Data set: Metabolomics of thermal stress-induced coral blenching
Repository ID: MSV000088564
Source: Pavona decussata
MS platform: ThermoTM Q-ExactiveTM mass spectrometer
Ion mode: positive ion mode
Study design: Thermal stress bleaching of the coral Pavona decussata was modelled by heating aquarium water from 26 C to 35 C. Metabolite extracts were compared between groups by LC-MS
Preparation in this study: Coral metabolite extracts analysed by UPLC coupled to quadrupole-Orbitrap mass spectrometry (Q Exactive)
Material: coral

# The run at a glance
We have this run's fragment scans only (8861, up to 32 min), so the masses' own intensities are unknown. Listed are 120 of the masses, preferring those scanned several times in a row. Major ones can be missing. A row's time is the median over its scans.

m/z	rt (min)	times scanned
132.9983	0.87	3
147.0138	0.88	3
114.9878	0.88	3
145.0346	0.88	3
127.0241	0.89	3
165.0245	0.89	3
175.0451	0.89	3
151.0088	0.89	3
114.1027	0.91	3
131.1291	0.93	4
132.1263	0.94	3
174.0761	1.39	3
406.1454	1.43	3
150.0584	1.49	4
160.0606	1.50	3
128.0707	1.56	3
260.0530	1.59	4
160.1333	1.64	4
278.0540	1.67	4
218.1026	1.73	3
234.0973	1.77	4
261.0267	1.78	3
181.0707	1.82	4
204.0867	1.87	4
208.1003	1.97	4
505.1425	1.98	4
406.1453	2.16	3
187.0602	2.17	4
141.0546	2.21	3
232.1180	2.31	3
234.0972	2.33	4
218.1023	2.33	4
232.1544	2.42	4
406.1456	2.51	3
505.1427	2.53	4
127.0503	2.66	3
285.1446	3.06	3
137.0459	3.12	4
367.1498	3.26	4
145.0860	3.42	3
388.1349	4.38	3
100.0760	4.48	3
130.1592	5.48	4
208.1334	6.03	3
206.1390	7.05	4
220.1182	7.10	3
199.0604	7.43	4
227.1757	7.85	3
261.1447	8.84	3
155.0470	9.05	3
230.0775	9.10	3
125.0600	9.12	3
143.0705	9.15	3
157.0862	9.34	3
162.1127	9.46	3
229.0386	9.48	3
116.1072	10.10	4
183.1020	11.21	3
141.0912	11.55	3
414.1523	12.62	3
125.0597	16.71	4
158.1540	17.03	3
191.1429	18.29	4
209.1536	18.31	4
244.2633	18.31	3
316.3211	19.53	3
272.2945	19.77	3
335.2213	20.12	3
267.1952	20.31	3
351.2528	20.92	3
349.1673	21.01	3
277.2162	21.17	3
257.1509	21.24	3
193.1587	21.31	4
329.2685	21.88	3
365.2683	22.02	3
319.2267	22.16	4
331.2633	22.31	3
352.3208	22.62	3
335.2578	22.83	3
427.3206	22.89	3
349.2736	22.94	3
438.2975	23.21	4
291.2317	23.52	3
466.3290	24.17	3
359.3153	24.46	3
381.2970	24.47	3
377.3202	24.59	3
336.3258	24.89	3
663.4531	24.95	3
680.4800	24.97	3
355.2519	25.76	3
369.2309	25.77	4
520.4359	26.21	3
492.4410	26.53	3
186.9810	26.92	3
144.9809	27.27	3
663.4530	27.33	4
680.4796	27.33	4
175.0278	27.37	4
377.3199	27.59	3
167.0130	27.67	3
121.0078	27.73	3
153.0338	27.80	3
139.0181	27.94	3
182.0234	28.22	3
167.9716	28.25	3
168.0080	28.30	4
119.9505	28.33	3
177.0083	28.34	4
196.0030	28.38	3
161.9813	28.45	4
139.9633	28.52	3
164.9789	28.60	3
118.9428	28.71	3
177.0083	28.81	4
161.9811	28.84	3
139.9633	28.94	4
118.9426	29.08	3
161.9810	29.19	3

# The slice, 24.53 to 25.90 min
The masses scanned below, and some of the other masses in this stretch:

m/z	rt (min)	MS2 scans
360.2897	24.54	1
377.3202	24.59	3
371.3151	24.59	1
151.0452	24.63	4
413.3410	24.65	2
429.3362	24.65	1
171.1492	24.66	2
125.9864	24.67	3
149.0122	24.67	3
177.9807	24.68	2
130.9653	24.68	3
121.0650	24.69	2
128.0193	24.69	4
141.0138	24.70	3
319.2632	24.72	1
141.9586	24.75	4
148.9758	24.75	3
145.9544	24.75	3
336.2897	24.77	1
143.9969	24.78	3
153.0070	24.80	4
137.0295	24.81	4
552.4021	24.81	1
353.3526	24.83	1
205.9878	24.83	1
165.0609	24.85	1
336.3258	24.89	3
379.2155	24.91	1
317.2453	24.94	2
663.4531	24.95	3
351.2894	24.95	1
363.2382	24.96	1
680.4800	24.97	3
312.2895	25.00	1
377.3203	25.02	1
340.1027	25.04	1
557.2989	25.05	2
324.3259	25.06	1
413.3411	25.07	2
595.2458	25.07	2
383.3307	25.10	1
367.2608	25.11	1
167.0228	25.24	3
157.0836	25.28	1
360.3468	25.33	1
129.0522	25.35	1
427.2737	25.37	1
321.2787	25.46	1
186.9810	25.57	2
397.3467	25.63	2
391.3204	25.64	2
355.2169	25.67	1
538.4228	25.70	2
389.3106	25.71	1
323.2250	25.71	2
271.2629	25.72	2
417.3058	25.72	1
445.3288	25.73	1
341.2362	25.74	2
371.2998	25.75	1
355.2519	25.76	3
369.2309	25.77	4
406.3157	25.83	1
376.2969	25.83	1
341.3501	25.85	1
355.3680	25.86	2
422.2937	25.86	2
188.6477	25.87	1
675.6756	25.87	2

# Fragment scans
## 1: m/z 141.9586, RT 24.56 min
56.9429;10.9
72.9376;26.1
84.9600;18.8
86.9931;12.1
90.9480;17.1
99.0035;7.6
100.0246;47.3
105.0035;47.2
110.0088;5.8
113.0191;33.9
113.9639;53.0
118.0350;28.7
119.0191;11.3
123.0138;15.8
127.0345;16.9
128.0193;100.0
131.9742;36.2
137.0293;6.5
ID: Likely iron adduct ion: FeC3H4NO2+.

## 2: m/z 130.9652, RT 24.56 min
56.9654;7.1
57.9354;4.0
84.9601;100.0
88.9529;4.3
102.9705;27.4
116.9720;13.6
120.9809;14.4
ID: Likely inorganic or metal-containing ion.

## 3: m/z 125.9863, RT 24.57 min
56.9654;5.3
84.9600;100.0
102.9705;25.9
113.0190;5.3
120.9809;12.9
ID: Likely calcium adduct ion: CaC3H4NO2+.

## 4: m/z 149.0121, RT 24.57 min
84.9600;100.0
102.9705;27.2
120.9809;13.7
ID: Likely calcium adduct ion: CaC3H9O4+.

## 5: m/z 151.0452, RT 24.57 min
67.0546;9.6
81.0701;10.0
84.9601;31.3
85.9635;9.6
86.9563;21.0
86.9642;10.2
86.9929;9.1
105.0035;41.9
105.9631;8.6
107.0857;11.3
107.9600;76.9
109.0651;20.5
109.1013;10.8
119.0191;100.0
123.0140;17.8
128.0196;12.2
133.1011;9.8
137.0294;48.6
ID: Neutral losses: C2H4 to 123.0140, CH4O to 119.0191, C2H6O to 105.0035.

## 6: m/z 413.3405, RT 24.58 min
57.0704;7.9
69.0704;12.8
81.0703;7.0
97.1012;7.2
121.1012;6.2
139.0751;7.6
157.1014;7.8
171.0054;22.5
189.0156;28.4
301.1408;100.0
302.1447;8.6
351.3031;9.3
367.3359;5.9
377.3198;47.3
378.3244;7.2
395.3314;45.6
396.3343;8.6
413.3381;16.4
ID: Best ion formula, uncertain: C28H45O2+. A better scan would help confirm this.

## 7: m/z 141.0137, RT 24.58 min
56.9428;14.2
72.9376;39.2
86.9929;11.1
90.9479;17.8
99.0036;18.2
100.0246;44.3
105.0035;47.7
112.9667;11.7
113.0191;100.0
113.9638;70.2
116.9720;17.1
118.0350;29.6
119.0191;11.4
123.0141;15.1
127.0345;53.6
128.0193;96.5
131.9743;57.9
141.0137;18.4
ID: Likely inorganic or metal-containing ion. A better scan would help confirm this.

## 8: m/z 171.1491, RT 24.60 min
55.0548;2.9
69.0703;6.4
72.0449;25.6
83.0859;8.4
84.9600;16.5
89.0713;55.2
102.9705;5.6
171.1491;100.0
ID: [M+H]+ of C9H18N2O; best candidate, uncertain: 3-Cyclohexyl-1,1-dimethylurea, CN(C)C(=O)NC1CCCCC1.
Possible structures for C9H18N2O [M+H]+ (probability): 62% 3-Cyclohexyl-1,1-dimethylurea, CN(C)C(=O)NC1CCCCC1 | 38% not listed
Peak assignments: m/z 55.0548 C4H7+ | m/z 69.0703 C5H9+ | m/z 72.0449 C3H6NO+ (C6H13N lost) | m/z 83.0859 C6H11+ (C3H8N2O lost) | m/z 89.0713 C3H9N2O+ (C6H10 lost) | m/z 171.1491 C9H19N2O+ precursor

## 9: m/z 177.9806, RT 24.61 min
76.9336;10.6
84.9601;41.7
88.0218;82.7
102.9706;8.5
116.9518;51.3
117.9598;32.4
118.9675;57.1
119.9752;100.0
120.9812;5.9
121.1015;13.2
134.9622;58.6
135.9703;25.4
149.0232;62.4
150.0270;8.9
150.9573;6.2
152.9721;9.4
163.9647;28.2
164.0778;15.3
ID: Likely inorganic or metal-containing ion.

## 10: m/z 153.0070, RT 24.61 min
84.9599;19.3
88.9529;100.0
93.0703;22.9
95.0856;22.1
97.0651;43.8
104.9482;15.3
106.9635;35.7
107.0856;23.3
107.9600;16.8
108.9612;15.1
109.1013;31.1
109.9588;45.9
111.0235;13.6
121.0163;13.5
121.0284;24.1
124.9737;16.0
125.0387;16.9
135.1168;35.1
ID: Unassigned.

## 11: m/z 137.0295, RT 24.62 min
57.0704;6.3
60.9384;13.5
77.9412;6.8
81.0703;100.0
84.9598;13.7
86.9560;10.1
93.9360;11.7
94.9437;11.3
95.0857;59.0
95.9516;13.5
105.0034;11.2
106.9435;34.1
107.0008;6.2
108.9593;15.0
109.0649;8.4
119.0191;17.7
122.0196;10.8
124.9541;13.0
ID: Neutral losses: H2O to 119.0191, CH4O to 105.0034.

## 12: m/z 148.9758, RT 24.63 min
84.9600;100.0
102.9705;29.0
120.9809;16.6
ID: Neutral losses: CO to 120.9809, CH2O2 to 102.9705, CH2O2 + H2O to 84.9600.

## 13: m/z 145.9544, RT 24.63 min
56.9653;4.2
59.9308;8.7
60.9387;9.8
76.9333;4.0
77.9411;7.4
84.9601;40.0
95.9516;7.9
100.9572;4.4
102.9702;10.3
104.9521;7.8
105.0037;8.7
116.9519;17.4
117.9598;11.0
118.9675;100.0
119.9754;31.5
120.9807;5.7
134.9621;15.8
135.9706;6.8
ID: Likely inorganic or metal-containing ion.

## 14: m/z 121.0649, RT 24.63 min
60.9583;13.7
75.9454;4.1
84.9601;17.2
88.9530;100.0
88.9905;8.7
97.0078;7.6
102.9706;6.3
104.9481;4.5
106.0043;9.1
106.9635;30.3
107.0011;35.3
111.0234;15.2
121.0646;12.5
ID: Best ion formula, uncertain: C8H9O+. This spectrum alone may not be enough to confirm it. Much of the strong signal is not assigned to this ion.

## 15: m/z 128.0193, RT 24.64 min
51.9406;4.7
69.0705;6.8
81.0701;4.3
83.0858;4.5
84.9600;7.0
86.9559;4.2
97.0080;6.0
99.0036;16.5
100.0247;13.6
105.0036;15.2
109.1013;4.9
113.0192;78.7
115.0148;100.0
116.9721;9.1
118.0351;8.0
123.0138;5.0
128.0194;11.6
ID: Neutral losses: CO to 100.0247.

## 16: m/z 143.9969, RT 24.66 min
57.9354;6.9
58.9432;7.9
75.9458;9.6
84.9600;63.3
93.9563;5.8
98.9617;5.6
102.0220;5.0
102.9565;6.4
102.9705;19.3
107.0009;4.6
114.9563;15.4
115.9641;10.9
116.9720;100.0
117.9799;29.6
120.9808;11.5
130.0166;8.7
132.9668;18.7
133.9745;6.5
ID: Likely inorganic or metal-containing ion.

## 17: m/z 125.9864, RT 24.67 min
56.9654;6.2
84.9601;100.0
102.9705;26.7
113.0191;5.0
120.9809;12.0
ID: Likely calcium adduct ion: CaC3H4NO2+.

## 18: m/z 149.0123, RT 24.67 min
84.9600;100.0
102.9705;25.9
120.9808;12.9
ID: Likely calcium adduct ion: CaC3H9O4+.

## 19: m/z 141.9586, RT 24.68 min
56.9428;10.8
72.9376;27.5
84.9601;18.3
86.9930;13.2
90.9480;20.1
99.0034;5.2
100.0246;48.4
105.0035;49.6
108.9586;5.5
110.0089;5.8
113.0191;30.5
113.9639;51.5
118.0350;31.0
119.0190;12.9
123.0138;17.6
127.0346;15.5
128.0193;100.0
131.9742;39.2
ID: Likely iron adduct ion: FeC3H4NO2+.

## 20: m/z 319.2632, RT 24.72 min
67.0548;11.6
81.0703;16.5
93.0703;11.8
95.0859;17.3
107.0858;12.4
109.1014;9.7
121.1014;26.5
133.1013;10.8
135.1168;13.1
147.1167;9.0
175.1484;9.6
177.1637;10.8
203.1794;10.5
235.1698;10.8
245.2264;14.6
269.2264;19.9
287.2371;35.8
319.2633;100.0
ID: C21H34O2, seen as [M+H]+: FA 20:4 methyl ester. Class: fatty acid ester.
Peak assignments: m/z 93.0703 C7H9+ | m/z 95.0859 C7H11+ | m/z 107.0858 C8H11+ | m/z 109.1014 C8H13+ | m/z 121.1014 C9H13+ | m/z 133.1013 C10H13+ | m/z 135.1168 C10H15+ | m/z 147.1167 C11H15+ | m/z 175.1484 C13H19+ | m/z 177.1637 C13H21+ | m/z 203.1794 C15H23+ | m/z 235.1698 C15H23O2+ (C6H12 lost) | m/z 245.2264 C18H29+ (C3H6O2 lost) | m/z 269.2264 C20H29+ | m/z 287.2371 C20H31O+ (CH4O lost) | m/z 319.2633 C21H35O2+ precursor

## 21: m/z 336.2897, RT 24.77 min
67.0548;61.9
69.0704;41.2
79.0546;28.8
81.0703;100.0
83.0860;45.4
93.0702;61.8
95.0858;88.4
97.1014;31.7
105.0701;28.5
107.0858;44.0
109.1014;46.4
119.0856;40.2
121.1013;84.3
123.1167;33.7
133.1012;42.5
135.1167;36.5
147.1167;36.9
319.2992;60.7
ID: Comes out with scan 20, and together they fit one molecule, C21H34O2, as [M+H]+ there and [M+NH4]+ here. Tentatively the lipid FA 20:4 methyl ester (C21H34O2, [M+NH4]+).
Peak assignments: m/z 67.0548 C5H7+ | m/z 69.0704 C5H9+ | m/z 79.0546 C6H7+ | m/z 81.0703 C6H9+ | m/z 83.0860 C6H11+ | m/z 93.0702 C7H9+ | m/z 95.0858 C7H11+ | m/z 97.1014 C7H13+ | m/z 105.0701 C8H9+ | m/z 107.0858 C8H11+ | m/z 109.1014 C8H13+ | m/z 119.0856 C9H11+ | m/z 121.1013 C9H13+ | m/z 123.1167 C9H15+ | m/z 133.1012 C10H13+ | m/z 135.1167 C10H15+ | m/z 147.1167 C11H15+

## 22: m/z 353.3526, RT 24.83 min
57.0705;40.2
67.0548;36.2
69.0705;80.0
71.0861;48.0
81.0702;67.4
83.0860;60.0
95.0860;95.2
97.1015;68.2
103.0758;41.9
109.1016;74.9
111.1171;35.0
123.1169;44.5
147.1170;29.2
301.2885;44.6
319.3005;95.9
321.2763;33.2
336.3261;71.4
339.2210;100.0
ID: Best ion formula, uncertain: C22H45N2O+.
Peak assignments: m/z 57.0705 C4H9+ | m/z 67.0548 C5H7+ | m/z 69.0705 C5H9+ | m/z 71.0861 C5H11+ | m/z 81.0702 C6H9+ | m/z 83.0860 C6H11+ | m/z 95.0860 C7H11+ | m/z 97.1015 C7H13+ | m/z 109.1016 C8H13+ | m/z 111.1171 C8H15+ | m/z 123.1169 C9H15+ | m/z 147.1170 C11H15+ | m/z 336.3261 C22H42NO+ (NH3 lost)

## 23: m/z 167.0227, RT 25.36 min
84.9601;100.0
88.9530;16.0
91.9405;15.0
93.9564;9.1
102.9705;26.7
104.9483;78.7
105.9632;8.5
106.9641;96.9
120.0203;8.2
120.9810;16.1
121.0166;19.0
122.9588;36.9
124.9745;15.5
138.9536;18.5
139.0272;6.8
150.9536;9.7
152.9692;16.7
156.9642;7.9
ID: Likely inorganic or metal-containing ion.

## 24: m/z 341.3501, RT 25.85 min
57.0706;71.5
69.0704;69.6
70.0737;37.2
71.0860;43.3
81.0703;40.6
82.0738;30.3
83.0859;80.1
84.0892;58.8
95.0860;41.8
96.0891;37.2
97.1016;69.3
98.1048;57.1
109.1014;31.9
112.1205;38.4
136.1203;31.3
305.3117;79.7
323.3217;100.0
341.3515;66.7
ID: By mass alone: 109.1014 C8H13+, 97.1016 C7H13+, 95.0860 C7H11+, 83.0859 C6H11+, 81.0703 C6H9+, 71.0860 C5H11+, 69.0704 C5H9+, 57.0706 C4H9+.

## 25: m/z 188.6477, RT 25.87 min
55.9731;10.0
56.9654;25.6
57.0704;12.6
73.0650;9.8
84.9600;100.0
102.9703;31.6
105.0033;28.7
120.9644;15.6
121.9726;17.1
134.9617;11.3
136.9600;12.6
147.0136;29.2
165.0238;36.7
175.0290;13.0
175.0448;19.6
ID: Unknown.

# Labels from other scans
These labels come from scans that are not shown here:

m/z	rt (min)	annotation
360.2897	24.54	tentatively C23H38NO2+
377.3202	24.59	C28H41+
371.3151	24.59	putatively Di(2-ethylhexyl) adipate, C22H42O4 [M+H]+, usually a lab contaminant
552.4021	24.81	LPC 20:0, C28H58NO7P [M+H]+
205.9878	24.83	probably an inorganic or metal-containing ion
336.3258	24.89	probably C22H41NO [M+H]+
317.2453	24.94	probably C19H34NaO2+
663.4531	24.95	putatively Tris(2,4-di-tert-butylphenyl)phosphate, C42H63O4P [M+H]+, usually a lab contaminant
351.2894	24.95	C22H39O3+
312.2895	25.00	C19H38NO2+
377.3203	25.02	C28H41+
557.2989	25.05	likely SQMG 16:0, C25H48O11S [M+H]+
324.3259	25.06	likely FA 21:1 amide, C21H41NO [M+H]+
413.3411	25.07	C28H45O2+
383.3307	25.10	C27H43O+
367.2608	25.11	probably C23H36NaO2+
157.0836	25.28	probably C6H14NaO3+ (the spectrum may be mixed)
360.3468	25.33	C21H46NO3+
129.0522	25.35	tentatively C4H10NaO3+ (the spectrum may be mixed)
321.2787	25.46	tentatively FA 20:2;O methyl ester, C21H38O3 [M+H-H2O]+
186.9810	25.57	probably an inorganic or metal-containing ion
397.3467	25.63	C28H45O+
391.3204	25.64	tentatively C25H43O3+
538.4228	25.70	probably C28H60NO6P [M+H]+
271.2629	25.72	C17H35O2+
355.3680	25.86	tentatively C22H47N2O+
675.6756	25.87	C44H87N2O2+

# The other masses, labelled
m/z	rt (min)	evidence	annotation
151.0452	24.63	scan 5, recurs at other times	unassigned (perhaps background, or a peak's tail)
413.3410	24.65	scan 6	tentatively C28H45O2+
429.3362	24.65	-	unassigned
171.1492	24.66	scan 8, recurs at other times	tentatively 3-Cyclohexyl-1,1-dimethylurea, C9H18N2O [M+H]+ (perhaps background, or a peak's tail)
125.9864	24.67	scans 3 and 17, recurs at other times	probably a calcium adduct ion (perhaps background, or a peak's tail)
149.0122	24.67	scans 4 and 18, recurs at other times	probably a calcium adduct ion (perhaps background, or a peak's tail)
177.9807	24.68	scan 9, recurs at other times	probably an inorganic or metal-containing ion (perhaps background, or a peak's tail)
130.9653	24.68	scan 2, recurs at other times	probably an inorganic or metal-containing ion (perhaps background, or a peak's tail)
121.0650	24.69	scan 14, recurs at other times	tentatively C8H9O+ (the spectrum may be mixed) (perhaps background, or a peak's tail)
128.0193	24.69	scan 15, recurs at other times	unassigned (perhaps background, or a peak's tail)
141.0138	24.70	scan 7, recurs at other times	probably an inorganic or metal-containing ion (perhaps background, or a peak's tail)
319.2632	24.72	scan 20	putatively FA 20:4 methyl ester, C21H34O2 [M+H]+
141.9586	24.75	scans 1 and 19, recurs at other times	probably an iron adduct ion (perhaps background, or a peak's tail)
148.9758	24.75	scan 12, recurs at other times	unassigned (perhaps background, or a peak's tail)
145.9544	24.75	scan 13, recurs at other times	probably an inorganic or metal-containing ion (perhaps background, or a peak's tail)
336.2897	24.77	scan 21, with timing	probably [M+NH4]+ of the molecule that gives 319.2632 (putatively FA 20:4 methyl ester)
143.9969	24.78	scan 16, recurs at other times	probably an inorganic or metal-containing ion (perhaps background, or a peak's tail)
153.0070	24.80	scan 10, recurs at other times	unassigned (perhaps background, or a peak's tail)
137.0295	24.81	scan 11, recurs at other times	unassigned (perhaps background, or a peak's tail)
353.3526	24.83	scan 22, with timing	probably [M+NH4]+ of the molecule that gives 336.3258 (C22H41NO)
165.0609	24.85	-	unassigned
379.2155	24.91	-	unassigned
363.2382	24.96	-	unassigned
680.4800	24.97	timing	probably [M+NH4]+ of the molecule that gives 663.4531 (putatively Tris(2,4-di-tert-butylphenyl)phosphate), usually a lab contaminant
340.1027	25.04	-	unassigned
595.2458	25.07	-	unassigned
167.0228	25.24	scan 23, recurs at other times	probably an inorganic or metal-containing ion (perhaps background, or a peak's tail)
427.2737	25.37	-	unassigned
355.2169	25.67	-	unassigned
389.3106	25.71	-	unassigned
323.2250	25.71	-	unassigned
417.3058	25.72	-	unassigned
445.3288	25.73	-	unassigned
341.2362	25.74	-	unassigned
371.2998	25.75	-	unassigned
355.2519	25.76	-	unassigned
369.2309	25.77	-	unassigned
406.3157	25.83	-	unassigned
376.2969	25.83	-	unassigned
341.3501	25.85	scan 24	unassigned
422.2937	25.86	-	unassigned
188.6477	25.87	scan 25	unassigned

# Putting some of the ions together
- At 24.72 min, 2 masses probably come from one molecule, putatively FA 20:4 methyl ester (C21H34O2): 319.2632 [M+H]+ and 336.2897 [M+NH4]+.
- At 24.89 min, 2 masses probably come from one molecule, C22H41NO: 336.3258 [M+H]+ and 353.3526 [M+NH4]+.
- At 24.95 min, 2 masses probably come from one molecule, putatively Tris(2,4-di-tert-butylphenyl)phosphate (C42H63O4P), usually a lab contaminant: 663.4531 [M+H]+ and 680.4800 [M+NH4]+.